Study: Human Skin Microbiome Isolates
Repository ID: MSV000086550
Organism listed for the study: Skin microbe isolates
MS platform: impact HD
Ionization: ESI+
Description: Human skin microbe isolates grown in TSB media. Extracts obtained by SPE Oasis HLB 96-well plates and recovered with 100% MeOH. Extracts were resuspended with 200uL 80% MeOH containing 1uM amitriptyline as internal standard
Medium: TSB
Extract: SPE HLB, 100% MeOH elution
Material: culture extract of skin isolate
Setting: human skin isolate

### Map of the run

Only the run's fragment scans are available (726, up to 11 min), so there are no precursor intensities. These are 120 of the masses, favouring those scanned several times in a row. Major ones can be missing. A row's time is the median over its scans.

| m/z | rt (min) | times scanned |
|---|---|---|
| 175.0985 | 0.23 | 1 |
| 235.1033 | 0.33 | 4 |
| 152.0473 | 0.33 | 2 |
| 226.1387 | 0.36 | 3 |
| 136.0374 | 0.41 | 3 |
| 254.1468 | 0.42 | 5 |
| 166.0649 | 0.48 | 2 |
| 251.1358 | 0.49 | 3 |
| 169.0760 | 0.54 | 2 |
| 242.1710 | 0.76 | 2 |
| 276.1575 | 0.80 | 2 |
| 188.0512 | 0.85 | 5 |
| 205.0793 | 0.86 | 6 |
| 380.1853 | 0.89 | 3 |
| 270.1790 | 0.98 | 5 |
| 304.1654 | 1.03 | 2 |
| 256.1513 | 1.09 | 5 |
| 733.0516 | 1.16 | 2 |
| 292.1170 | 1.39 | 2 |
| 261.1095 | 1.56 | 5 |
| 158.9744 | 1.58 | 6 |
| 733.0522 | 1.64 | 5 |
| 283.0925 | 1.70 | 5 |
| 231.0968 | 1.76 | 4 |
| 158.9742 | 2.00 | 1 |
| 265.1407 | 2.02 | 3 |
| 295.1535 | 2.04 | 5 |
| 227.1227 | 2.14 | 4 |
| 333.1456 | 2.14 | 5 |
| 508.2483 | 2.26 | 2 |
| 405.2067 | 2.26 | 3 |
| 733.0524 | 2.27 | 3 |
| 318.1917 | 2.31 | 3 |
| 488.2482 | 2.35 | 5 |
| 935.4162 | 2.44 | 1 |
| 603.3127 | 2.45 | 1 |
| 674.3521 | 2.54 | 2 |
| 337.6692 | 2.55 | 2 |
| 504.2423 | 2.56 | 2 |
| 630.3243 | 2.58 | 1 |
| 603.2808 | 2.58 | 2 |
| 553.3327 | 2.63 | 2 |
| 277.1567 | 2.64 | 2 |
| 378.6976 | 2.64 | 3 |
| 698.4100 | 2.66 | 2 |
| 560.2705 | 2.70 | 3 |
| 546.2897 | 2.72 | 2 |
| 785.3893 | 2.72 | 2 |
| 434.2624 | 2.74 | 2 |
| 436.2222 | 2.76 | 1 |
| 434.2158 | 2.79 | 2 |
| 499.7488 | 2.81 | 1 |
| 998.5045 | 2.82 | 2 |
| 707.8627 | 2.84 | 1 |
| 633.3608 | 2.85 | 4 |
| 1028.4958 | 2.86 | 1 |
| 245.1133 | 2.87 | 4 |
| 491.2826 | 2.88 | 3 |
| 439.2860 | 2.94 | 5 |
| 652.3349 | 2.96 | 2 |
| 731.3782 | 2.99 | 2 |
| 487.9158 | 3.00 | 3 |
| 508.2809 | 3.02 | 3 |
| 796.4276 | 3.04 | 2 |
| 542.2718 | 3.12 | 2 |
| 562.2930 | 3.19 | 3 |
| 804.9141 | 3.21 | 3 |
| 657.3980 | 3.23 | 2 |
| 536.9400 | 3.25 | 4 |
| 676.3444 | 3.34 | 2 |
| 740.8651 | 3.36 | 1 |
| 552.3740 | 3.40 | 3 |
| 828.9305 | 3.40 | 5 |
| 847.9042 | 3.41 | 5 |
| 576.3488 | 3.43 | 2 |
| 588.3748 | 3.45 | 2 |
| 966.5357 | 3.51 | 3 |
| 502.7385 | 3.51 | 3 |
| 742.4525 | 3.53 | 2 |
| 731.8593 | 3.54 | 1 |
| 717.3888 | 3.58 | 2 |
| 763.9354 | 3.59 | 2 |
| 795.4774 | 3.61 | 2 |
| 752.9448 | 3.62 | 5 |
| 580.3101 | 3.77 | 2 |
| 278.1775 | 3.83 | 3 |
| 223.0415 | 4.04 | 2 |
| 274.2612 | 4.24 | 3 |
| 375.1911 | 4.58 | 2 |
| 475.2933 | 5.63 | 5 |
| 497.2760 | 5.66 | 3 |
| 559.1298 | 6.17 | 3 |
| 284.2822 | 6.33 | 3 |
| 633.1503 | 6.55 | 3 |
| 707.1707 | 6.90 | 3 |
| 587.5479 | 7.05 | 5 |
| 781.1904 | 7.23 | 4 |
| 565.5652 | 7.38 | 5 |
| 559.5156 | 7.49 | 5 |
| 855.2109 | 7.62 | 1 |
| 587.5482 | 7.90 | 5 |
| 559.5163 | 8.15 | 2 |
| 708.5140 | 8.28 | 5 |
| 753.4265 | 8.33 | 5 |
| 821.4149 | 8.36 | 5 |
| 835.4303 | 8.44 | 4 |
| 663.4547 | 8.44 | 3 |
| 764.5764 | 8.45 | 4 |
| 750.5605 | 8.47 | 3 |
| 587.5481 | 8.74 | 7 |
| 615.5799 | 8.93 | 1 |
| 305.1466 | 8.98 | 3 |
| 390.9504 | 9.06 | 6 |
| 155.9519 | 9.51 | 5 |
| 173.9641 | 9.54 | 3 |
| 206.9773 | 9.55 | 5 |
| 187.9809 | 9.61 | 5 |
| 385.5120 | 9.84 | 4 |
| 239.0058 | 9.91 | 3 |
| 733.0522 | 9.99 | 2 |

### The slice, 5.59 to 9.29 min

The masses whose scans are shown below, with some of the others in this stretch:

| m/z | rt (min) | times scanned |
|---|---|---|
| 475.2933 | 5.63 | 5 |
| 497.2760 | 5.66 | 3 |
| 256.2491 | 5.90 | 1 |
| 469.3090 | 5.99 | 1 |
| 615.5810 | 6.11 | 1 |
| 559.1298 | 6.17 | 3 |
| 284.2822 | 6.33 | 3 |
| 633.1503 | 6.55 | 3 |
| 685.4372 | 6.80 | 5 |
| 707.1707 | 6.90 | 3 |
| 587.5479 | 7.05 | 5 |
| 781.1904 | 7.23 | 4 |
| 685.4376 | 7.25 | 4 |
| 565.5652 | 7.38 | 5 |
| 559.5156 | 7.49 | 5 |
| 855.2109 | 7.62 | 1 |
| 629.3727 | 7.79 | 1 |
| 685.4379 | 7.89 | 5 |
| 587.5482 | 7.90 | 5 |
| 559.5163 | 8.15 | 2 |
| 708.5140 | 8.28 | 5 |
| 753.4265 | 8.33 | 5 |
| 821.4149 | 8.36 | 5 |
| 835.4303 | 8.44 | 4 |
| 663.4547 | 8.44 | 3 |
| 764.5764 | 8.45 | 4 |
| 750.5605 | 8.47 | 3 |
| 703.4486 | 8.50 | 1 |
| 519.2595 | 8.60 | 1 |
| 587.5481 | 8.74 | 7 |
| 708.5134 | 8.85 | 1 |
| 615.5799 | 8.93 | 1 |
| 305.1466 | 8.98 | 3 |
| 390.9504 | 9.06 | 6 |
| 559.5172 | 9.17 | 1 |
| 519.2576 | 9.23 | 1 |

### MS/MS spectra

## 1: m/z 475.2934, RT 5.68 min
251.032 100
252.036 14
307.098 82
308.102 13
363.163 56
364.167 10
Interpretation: Best ion formula, uncertain: C26H35N8O+. Another ion of the same compound would help confirm this. Some main peaks are unassigned, so the spectrum may be mixed.

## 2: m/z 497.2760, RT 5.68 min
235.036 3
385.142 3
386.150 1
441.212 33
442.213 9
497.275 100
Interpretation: Best ion formula, uncertain: C26H34N8NaO+. A better scan would help confirm this.
Assigned peaks:
  441.212 = C22H26N8NaO+ (loss of C4H8)
  497.275 = C26H34N8NaO+ precursor

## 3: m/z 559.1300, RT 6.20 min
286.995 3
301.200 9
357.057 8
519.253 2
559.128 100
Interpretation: Best ion formula, uncertain: C26H25ClN6NaO3S+. A better scan would help confirm this.

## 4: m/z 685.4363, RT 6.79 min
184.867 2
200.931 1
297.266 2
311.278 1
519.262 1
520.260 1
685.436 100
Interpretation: The ion is C42H63NaO4P+. Another ion of the same compound would help confirm this.

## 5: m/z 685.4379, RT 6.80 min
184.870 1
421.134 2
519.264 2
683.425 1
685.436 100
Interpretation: Best ion formula, uncertain: C42H63NaO4P+. Another ion of the same compound would help confirm this.

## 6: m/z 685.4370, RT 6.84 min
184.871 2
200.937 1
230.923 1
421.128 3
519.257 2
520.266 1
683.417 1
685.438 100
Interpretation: The ion is C42H63NaO4P+. Another ion of the same compound would help confirm this.

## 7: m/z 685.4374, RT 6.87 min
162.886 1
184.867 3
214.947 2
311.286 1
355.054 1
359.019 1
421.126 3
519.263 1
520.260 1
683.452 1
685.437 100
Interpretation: The ion is C42H63NaO4P+. Another ion of the same compound would help confirm this.

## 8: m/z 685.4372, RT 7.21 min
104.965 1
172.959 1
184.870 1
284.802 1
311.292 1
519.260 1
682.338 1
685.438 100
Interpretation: Best ion formula, uncertain: C37H67O7P2+. A better scan would help confirm this.

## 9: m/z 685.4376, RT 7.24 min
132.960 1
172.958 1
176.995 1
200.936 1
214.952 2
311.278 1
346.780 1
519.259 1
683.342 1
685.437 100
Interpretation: Best ion formula, uncertain: C37H67O7P2+. A better scan would help confirm this.

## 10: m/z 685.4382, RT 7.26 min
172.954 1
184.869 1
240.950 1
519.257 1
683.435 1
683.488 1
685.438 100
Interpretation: The ion is C42H63NaO4P+. Another ion of the same compound would help confirm this.

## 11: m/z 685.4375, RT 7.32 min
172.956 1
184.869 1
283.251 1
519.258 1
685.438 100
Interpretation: Best ion formula, uncertain: C37H67O7P2+. A better scan would help confirm this.

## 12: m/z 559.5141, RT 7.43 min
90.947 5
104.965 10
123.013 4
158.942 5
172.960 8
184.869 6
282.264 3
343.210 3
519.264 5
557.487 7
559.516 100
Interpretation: Likely inorganic or metal-containing ion.

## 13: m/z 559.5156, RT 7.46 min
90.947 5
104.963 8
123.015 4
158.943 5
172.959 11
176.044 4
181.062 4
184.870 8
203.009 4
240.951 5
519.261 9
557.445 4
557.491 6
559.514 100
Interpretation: Likely inorganic or metal-containing ion.

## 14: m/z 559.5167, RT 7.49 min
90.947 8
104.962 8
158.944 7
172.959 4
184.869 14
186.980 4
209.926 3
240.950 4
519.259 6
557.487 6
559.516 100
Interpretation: Likely inorganic or metal-containing ion.

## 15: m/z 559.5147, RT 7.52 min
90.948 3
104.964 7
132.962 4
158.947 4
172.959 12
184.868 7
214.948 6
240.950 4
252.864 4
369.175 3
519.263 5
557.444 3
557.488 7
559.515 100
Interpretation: Likely inorganic or metal-containing ion.

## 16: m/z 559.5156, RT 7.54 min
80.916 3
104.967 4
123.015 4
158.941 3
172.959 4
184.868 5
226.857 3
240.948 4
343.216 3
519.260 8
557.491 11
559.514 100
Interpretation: Likely inorganic or metal-containing ion. A better scan would help confirm this.

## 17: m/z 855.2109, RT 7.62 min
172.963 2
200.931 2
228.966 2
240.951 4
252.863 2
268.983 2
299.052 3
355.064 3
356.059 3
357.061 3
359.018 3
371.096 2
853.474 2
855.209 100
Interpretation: Best ion formula, uncertain: C42H40NaO18+. A better scan would help confirm this.
Assigned peaks:
  299.052 = C14H12NaO6+
  355.064 = C13H16NaO10+
  357.061 = C18H13O8+
  371.096 = C14H20NaO10+
  855.209 = C42H40NaO18+ precursor

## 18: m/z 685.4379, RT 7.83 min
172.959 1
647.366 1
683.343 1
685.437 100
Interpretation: The ion is C42H63NaO4P+. Another ion of the same compound would help confirm this.

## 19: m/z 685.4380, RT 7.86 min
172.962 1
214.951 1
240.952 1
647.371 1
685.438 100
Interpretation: The ion is C42H63NaO4P+. Another ion of the same compound would help confirm this.

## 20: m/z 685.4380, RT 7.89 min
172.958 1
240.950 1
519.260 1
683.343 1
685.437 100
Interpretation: The ion is C42H63NaO4P+. Another ion of the same compound would help confirm this.

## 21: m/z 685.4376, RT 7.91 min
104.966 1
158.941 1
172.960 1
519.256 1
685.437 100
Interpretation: The ion is C42H63NaO4P+. Another ion of the same compound would help confirm this.

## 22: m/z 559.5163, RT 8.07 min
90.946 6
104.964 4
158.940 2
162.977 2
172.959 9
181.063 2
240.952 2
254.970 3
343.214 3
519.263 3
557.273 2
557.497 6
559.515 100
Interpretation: Likely inorganic or metal-containing ion.

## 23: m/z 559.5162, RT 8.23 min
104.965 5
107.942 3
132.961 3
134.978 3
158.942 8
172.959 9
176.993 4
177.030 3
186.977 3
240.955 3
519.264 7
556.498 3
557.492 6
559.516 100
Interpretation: Likely inorganic or metal-containing ion. A better scan would help confirm this.

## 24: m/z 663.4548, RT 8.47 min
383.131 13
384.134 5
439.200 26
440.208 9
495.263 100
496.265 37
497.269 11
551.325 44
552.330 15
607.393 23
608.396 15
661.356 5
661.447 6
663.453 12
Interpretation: The ion is C42H64O4P+. A better scan would help confirm this.

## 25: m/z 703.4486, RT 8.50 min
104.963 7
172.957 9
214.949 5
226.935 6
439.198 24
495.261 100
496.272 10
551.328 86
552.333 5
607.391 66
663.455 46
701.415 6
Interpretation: Best ion formula, uncertain: C42H65NaO5P+.
Assigned peaks:
  551.328 = C34H48O4P+ (loss of C8H17NaO)
  607.391 = C38H56O4P+ (loss of C4H9NaO)
  663.455 = C42H64O4P+ (loss of HNaO)

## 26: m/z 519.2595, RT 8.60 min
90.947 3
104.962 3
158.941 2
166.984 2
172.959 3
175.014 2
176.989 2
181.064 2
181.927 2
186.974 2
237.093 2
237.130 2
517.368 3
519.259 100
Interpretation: Best ion formula, uncertain: C27H34F3N4O3+. A better scan would help confirm this.

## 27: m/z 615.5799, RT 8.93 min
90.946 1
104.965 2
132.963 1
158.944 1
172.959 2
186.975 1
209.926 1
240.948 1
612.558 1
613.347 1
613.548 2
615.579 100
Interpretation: Likely inorganic or metal-containing ion.

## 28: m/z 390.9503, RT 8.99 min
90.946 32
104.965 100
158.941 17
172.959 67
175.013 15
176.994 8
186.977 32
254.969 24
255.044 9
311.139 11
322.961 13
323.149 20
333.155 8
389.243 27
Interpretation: Likely inorganic or metal-containing ion.

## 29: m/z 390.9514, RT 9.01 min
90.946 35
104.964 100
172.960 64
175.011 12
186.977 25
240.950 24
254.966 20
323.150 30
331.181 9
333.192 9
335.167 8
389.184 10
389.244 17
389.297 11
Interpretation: Likely inorganic or metal-containing ion.

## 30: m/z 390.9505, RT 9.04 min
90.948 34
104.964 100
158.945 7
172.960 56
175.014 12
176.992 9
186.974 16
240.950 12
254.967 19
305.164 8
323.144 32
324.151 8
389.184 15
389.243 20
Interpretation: Likely inorganic or metal-containing ion.

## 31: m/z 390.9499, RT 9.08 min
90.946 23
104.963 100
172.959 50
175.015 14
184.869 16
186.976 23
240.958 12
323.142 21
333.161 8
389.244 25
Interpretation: Likely inorganic or metal-containing ion.

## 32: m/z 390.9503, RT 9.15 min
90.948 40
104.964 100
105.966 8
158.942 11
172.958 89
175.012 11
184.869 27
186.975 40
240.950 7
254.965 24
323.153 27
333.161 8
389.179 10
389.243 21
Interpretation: Likely inorganic or metal-containing ion.

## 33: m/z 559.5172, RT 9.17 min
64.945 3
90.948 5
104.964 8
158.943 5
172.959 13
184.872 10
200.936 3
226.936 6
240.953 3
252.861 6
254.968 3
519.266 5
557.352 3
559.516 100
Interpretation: Likely inorganic or metal-containing ion.

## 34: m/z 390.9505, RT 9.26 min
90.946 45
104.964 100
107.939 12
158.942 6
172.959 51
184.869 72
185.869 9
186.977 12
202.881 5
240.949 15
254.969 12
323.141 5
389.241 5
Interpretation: Likely inorganic or metal-containing ion.

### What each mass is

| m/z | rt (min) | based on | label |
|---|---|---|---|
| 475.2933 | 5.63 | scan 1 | tentatively C26H35N8O+ (the spectrum may be mixed) |
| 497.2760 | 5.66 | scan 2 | tentatively C26H34N8NaO+ |
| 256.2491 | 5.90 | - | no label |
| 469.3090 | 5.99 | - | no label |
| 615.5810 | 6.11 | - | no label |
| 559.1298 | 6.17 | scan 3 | tentatively C26H25ClN6NaO3S+ |
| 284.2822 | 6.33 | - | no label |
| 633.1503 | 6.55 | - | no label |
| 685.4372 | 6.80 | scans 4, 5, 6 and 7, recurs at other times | probably C42H63NaO4P+ (perhaps background, or a peak's tail) |
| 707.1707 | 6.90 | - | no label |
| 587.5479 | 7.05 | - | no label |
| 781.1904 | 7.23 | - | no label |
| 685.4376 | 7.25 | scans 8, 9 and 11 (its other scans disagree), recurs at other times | tentatively C37H67O7P2+ (perhaps background, or a peak's tail) |
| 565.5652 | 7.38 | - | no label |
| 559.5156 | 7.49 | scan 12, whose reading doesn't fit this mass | no label |
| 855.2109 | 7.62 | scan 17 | tentatively C42H40NaO18+ |
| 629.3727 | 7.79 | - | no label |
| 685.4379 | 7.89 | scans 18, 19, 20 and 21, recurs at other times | probably C42H63NaO4P+ (perhaps background, or a peak's tail) |
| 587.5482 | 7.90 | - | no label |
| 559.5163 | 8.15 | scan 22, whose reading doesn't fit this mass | no label |
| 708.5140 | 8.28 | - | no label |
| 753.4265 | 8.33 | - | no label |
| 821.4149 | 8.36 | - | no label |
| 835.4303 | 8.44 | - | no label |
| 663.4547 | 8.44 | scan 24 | probably C42H64O4P+ |
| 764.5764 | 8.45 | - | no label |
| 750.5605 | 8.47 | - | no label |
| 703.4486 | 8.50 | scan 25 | tentatively C42H65NaO5P+ |
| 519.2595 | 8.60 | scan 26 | tentatively C27H34F3N4O3+ |
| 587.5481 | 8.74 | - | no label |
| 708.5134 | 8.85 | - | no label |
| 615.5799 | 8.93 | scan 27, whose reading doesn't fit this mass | no label |
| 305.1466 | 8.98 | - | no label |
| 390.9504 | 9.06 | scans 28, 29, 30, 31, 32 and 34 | probably an inorganic or metal-containing ion |
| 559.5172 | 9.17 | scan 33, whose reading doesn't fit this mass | no label |
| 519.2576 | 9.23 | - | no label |